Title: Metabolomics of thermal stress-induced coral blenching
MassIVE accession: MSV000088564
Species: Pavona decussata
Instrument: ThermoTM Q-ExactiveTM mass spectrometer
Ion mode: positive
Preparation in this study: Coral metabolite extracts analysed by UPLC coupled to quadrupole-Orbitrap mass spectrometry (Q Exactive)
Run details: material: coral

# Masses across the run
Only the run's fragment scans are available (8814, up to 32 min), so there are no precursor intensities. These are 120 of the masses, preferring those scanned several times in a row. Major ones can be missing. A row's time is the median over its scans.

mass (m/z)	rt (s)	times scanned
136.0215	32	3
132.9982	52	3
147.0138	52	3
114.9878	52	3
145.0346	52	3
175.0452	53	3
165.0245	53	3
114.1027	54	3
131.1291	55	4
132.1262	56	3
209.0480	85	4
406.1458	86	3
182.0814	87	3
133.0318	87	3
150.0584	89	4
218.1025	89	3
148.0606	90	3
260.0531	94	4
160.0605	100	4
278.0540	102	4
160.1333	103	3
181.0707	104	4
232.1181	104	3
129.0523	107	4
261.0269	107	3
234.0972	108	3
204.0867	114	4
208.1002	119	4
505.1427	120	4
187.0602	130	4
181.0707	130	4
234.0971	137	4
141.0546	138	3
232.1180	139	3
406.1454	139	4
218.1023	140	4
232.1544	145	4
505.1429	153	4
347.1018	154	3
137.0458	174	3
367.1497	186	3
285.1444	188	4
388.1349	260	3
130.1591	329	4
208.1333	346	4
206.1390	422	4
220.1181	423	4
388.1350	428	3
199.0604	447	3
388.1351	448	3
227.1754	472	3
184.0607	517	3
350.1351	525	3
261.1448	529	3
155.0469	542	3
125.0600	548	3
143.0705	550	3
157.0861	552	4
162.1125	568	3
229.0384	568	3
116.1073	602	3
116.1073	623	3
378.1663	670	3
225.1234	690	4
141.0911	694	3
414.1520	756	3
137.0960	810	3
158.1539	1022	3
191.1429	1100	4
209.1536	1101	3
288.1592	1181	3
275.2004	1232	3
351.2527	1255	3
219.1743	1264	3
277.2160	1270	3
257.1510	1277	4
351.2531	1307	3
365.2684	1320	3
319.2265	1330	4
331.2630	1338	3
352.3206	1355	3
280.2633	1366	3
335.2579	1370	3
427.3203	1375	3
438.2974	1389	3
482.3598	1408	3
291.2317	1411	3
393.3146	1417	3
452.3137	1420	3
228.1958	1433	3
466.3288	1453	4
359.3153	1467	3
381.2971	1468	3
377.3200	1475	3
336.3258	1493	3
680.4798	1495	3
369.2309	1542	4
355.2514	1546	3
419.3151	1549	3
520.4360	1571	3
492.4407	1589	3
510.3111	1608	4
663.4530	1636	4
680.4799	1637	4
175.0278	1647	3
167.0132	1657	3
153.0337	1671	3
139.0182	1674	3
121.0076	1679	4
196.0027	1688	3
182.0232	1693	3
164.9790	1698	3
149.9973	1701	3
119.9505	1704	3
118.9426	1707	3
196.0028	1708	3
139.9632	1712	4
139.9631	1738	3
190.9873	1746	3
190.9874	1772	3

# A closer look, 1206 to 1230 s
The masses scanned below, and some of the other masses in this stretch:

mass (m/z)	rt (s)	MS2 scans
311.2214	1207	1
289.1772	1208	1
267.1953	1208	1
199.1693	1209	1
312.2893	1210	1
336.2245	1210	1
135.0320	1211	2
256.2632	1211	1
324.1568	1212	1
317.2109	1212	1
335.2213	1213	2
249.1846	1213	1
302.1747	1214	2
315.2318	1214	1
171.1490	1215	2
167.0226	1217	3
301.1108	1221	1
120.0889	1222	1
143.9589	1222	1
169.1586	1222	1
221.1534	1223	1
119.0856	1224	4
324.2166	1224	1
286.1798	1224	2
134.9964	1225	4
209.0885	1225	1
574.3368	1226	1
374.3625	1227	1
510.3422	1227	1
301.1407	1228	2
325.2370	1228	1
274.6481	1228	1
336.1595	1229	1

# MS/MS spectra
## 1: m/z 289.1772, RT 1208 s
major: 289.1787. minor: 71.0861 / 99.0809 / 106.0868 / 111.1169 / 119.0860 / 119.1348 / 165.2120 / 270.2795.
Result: Ion formula probably C16H26NaO3+. This ion alone may not settle the call. Estimated probability 0.74.
Annotated peaks:
- 289.1787 precursor
- 119.0860 C9H11+
- 111.1169 C8H15+
- 99.0809 C6H11O+
- 71.0861 C5H11+

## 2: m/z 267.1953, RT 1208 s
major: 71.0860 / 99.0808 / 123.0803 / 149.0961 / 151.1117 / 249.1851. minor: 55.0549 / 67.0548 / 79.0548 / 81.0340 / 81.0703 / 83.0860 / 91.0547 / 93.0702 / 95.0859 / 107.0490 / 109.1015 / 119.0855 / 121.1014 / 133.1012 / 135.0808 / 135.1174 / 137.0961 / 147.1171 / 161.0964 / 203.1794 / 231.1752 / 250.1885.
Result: Tentatively the lipid FA 16:3;O (C16H26O3, [M+H]+). Estimated probability 0.51.
Annotated peaks:
- 249.1851 C16H25O2+
- 231.1752 C16H23O+
- 203.1794 C15H23+
- 151.1117 C10H15O+
- 149.0961 C10H13O+
- 147.1171 C11H15+
- 137.0961 C9H13O+
- 135.1174 C10H15+
- 135.0808 C9H11O+
- 133.1012 C10H13+
- 123.0803 C8H11O+
- 121.1014 C9H13+
- 119.0855 C9H11+
- 109.1015 C8H13+
- 107.0490 C7H7O+
- 99.0808 C6H11O+
- 95.0859 C7H11+
- 93.0702 C7H9+
- 91.0547 C7H7+
- 83.0860 C6H11+
- 81.0703 C6H9+
- 81.0340 C5H5O+
- 79.0548 C6H7+
- 71.0860 C5H11+
- 67.0548 C5H7+
- 55.0549 C4H7+

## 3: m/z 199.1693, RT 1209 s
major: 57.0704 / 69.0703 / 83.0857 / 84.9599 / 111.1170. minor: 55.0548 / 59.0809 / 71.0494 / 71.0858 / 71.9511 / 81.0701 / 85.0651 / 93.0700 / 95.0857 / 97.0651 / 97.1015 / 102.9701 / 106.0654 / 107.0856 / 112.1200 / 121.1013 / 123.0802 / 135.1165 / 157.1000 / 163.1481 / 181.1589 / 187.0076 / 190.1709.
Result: Ion formula C12H23O2+; adduct and structure open. Estimated probability 1.00.
Annotated peaks:
- 181.1589 C12H21O+
- 163.1481 C12H19+
- 135.1165 C10H15+
- 121.1013 C9H13+
- 111.1170 C8H15+
- 107.0856 C8H11+
- 97.1015 C7H13+
- 97.0651 C6H9O+
- 95.0857 C7H11+
- 93.0700 C7H9+
- 85.0651 C5H9O+
- 83.0857 C6H11+
- 81.0701 C6H9+
- 71.0858 C5H11+
- 71.0494 C4H7O+
- 69.0703 C5H9+
- 57.0704 C4H9+
- 55.0548 C4H7+
Chance of each structure:
- CC(C)C(=O)OCC(C)(C)C(O)C(C)C as [M+H-H2O]+, p=0.16
- (1-hydroxy-2,2,4-trimethylpentan-3-yl) 2-methylpropanoate, CC(C)C(=O)OC(C(C)C)C(C)(C)CO as [M+H-H2O]+, p=0.07
- [(Z)-oct-5-enyl] 2-methylpropanoate, CCC=CCCCCOC(=O)C(C)C as [M+H]+, p=0.04
- none of these, p=0.73

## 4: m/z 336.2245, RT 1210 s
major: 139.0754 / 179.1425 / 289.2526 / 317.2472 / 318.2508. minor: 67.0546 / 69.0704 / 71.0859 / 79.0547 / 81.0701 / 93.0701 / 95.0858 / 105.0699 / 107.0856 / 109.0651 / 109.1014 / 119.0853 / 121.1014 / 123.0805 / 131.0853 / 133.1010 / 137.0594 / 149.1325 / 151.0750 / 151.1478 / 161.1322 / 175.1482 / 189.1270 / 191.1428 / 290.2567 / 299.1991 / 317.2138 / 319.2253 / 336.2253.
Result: Ion formula probably C20H31O4+. What was isolated is the M+1 isotope of that ion.

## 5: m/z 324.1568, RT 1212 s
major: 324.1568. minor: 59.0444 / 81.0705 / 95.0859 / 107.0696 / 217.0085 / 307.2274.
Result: Ion formula C18H23NNaO3+; adduct and structure open. This ion alone may not settle the call.

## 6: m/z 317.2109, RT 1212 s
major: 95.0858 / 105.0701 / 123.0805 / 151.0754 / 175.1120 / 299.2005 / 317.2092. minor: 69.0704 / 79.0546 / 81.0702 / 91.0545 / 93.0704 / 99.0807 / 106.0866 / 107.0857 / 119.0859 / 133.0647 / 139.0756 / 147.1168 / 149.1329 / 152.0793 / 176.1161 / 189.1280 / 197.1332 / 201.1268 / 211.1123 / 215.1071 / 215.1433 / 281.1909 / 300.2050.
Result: Ion formula C20H29O3+; adduct and structure open. Estimated probability 0.99.
Annotated peaks:
- 317.2092 precursor
- 299.2005 C20H27O2+
- 281.1909 C20H25O+
- 215.1433 C15H19O+
- 215.1071 C14H15O2+
- 197.1332 C15H17+
- 189.1280 C13H17O+
- 175.1120 C12H15O+
- 151.0754 C9H11O2+
- 149.1329 C11H17+
- 147.1168 C11H15+
- 139.0756 C8H11O2+
- 133.0647 C9H9O+
- 123.0805 C8H11O+
- 119.0859 C9H11+
- 107.0857 C8H11+
- 105.0701 C8H9+
- 99.0807 C6H11O+
- 95.0858 C7H11+
- 93.0704 C7H9+
- 91.0545 C7H7+
- 81.0702 C6H9+
- 79.0546 C6H7+
- 69.0704 C5H9+

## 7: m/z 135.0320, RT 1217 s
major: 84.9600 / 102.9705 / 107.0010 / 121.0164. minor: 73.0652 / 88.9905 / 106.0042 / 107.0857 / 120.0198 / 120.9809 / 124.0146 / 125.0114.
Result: Likely magnesium adduct ion: MgC3H11O2S+. Estimated probability 0.85.

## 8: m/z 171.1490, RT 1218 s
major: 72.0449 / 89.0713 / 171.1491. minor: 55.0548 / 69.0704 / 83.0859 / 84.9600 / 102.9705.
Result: Tentatively 3-Cyclohexyl-1,1-dimethylurea, CN(C)C(=O)NC1CCCCC1 (C9H18N2O, [M+H]+). Estimated probability 0.62.
Annotated peaks:
- 171.1491 precursor
- 89.0713 C3H9N2O+
- 83.0859 C6H11+
- 72.0449 C3H6NO+
- 69.0704 C5H9+
- 55.0548 C4H7+
Chance of each structure for C9H18N2O [M+H]+:
- 3-Cyclohexyl-1,1-dimethylurea, CN(C)C(=O)NC1CCCCC1, p=0.62
- none of these, p=0.38

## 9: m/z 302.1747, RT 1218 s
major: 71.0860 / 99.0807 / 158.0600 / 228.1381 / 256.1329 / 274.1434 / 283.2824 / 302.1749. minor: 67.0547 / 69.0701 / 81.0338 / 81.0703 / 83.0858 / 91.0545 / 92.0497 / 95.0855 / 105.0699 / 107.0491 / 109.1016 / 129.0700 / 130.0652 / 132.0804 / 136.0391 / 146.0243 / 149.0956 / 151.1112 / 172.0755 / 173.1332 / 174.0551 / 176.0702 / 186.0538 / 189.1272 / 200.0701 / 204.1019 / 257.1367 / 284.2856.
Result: Ion C18H24NO3+, likely [M+H]+ of C18H23NO3; structure open. Estimated probability 0.88.
Annotated peaks:
- 302.1749 precursor
- 274.1434 C16H20NO3+
- 256.1329 C16H18NO2+
- 228.1381 C15H18NO+
- 204.1019 C12H14NO2+
- 200.0701 C12H10NO2+
- 189.1272 C13H17O+
- 176.0702 C10H10NO2+
- 174.0551 C10H8NO2+
- 173.1332 C13H17+
- 172.0755 C11H10NO+
- 158.0600 C10H8NO+
- 151.1112 C10H15O+
- 149.0956 C10H13O+
- 136.0391 C7H6NO2+
- 132.0804 C9H10N+
- 130.0652 C9H8N+
- 129.0700 C10H9+
- 109.1016 C8H13+
- 107.0491 C7H7O+
- 105.0699 C8H9+
- 99.0807 C6H11O+
- 95.0855 C7H11+
- 92.0497 C6H6N+
- 91.0545 C7H7+
- 83.0858 C6H11+
- 81.0703 C6H9+
- 81.0338 C5H5O+
- 71.0860 C5H11+
- 69.0701 C5H9+
- 67.0547 C5H7+

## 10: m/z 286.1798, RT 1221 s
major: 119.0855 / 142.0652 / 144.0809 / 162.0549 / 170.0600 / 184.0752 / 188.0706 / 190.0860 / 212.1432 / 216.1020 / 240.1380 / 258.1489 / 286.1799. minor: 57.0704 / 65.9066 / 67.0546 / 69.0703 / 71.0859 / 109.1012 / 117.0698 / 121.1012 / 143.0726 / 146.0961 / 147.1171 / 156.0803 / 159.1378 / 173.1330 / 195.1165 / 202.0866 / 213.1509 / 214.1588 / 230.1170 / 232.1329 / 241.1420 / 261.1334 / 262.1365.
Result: Ion C18H24NO2+, likely [M+H]+ of C18H23NO2; structure open. Estimated probability 0.79.
Annotated peaks:
- 286.1799 precursor
- 258.1489 C16H20NO2+
- 240.1380 C16H18NO+
- 232.1329 C14H18NO2+
- 216.1020 C13H14NO2+
- 214.1588 C15H20N+
- 213.1509 C15H19N+•
- 212.1432 C15H18N+
- 202.0866 C12H12NO2+
- 195.1165 C15H15+
- 190.0860 C11H12NO2+
- 188.0706 C11H10NO2+
- 184.0752 C12H10NO+
- 173.1330 C13H17+
- 170.0600 C11H8NO+
- 162.0549 C9H8NO2+
- 159.1378 C9H19O2+
- 156.0803 C11H10N+
- 147.1171 C11H15+
- 146.0961 C10H12N+
- 144.0809 C10H10N+
- 143.0726 C10H9N+•
- 142.0652 C10H8N+
- 121.1012 C9H13+
- 119.0855 C9H11+
- 117.0698 C9H9+
- 109.1012 C8H13+
- 71.0859 C5H11+
- 69.0703 C5H9+
- 67.0546 C5H7+
- 57.0704 C4H9+

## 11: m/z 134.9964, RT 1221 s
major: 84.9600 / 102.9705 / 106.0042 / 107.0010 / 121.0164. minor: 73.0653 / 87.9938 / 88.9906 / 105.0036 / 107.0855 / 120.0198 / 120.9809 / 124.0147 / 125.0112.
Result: Likely metal adduct ion. Estimated probability 0.83.

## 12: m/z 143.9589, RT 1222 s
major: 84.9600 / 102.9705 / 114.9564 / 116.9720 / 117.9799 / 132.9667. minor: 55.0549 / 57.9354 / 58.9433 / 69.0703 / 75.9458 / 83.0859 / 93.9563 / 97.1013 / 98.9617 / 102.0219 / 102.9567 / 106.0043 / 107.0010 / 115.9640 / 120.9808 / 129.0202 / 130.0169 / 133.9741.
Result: Likely inorganic or metal-containing ion. Estimated probability 0.80.

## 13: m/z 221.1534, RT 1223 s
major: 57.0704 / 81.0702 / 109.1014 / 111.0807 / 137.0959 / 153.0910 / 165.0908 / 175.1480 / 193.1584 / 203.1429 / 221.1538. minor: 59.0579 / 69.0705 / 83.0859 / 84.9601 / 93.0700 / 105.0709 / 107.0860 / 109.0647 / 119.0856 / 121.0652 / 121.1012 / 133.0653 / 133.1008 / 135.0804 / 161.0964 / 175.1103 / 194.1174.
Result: Ion formula C14H21O2+; adduct and structure open. Estimated probability 1.00.
Annotated peaks:
- 221.1538 precursor
- 203.1429 C14H19O+
- 193.1584 C13H21O+
- 175.1480 C13H19+
- 165.0908 C10H13O2+
- 161.0964 C11H13O+
- 153.0910 C9H13O2+
- 137.0959 C9H13O+
- 135.0804 C9H11O+
- 133.1008 C10H13+
- 133.0653 C9H9O+
- 121.1012 C9H13+
- 121.0652 C8H9O+
- 119.0856 C9H11+
- 111.0807 C7H11O+
- 109.1014 C8H13+
- 109.0647 C7H9O+
- 107.0860 C8H11+
- 105.0709 C8H9+
- 93.0700 C7H9+
- 83.0859 C6H11+
- 81.0702 C6H9+
- 69.0705 C5H9+
- 57.0704 C4H9+

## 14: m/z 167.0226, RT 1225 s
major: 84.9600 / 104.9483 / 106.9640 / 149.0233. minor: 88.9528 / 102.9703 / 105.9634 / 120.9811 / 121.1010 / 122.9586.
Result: Likely inorganic or metal-containing ion. A better scan would help confirm this. Estimated probability 0.78.

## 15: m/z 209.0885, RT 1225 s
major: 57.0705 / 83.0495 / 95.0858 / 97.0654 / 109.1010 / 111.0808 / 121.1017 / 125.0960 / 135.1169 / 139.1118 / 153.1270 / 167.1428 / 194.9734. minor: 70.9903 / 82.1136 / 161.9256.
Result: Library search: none. No confident formula. Small ions: 135.1169 C10H15+, 111.0808 C7H11O+, 97.0654 C6H9O+, 83.0495 C5H7O+, 57.0705 C4H9+.

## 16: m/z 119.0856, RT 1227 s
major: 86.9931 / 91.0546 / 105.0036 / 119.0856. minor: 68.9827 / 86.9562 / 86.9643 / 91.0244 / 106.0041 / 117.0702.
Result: Ion formula probably C9H11+. May be an in-source fragment. Some main peaks are unassigned, so the spectrum may be mixed.

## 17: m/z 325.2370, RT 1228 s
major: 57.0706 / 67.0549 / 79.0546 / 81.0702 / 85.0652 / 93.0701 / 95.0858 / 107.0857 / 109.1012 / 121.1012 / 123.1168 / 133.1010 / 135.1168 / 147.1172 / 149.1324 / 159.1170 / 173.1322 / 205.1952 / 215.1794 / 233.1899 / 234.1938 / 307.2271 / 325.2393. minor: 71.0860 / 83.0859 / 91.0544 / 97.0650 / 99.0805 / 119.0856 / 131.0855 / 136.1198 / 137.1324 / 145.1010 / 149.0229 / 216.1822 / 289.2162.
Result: Likely the lipid MG 16:3 (C19H32O4, [M+H]+). Estimated probability 0.87.
Annotated peaks:
- 325.2393 precursor
- 307.2271 C19H31O3+
- 289.2162 C19H29O2+
- 233.1899 C16H25O+
- 215.1794 C16H23+
- 205.1952 C15H25+
- 173.1322 C13H17+
- 159.1170 C12H15+
- 149.1324 C11H17+
- 147.1172 C11H15+
- 145.1010 C11H13+
- 137.1324 C10H17+
- 135.1168 C10H15+
- 133.1010 C10H13+
- 131.0855 C10H11+
- 123.1168 C9H15+
- 121.1012 C9H13+
- 119.0856 C9H11+
- 109.1012 C8H13+
- 107.0857 C8H11+
- 99.0805 C6H11O+
- 97.0650 C6H9O+
- 95.0858 C7H11+
- 93.0701 C7H9+
- 91.0544 C7H7+
- 85.0652 C5H9O+
- 83.0859 C6H11+
- 81.0702 C6H9+
- 79.0546 C6H7+
- 71.0860 C5H11+
- 67.0549 C5H7+
- 57.0706 C4H9+

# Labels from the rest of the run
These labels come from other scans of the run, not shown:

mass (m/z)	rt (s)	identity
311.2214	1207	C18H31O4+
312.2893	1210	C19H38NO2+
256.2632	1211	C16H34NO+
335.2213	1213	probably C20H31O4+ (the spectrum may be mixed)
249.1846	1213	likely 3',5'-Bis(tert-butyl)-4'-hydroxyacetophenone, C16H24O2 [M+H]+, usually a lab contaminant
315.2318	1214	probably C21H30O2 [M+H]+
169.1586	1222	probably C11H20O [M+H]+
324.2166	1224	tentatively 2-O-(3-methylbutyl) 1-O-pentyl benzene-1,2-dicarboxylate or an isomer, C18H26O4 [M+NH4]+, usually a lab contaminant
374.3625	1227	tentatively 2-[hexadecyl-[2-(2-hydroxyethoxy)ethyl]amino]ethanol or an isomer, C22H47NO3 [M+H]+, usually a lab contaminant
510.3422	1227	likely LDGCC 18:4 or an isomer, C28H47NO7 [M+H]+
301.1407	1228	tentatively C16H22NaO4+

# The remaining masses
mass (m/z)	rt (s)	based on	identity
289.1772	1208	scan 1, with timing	probably [M+Na]+ of the molecule that gives 267.1953 (tentatively FA 16:3;O)
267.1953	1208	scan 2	tentatively FA 16:3;O, C16H26O3 [M+H]+
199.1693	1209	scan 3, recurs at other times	C12H23O2+ (perhaps background, or a peak's tail)
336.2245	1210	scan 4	perhaps an isotope peak of C20H31O4+
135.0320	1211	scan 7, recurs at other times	probably a magnesium adduct ion (perhaps background, or a peak's tail)
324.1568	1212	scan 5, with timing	probably [M+Na]+ of the molecule that gives 302.1747 (C18H23NO3)
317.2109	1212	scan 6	C20H29O3+
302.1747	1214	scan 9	probably C18H23NO3 [M+H]+
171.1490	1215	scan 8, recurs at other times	tentatively 3-Cyclohexyl-1,1-dimethylurea, C9H18N2O [M+H]+ (perhaps background, or a peak's tail)
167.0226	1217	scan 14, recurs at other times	probably an inorganic or metal-containing ion (perhaps background, or a peak's tail)
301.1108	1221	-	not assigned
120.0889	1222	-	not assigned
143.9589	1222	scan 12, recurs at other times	probably an inorganic or metal-containing ion (perhaps background, or a peak's tail)
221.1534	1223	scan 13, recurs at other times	C14H21O2+ (perhaps background, or a peak's tail)
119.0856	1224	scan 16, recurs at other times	tentatively C9H11+ (the spectrum may be mixed) (perhaps background, or a peak's tail)
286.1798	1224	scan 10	probably C18H23NO2 [M+H]+
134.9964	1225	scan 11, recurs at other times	probably a metal adduct ion (perhaps background, or a peak's tail)
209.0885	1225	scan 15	not assigned
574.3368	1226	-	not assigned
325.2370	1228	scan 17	likely MG 16:3, C19H32O4 [M+H]+
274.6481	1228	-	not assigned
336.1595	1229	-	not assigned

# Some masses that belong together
- At 1208 s, 2 masses probably come from one molecule, tentatively FA 16:3;O (C16H26O3): 267.1953 [M+H]+ and 289.1772 [M+Na]+.
- At 1214 s, 2 masses probably come from one molecule, C18H23NO3: 302.1747 [M+H]+ and 324.1568 [M+Na]+.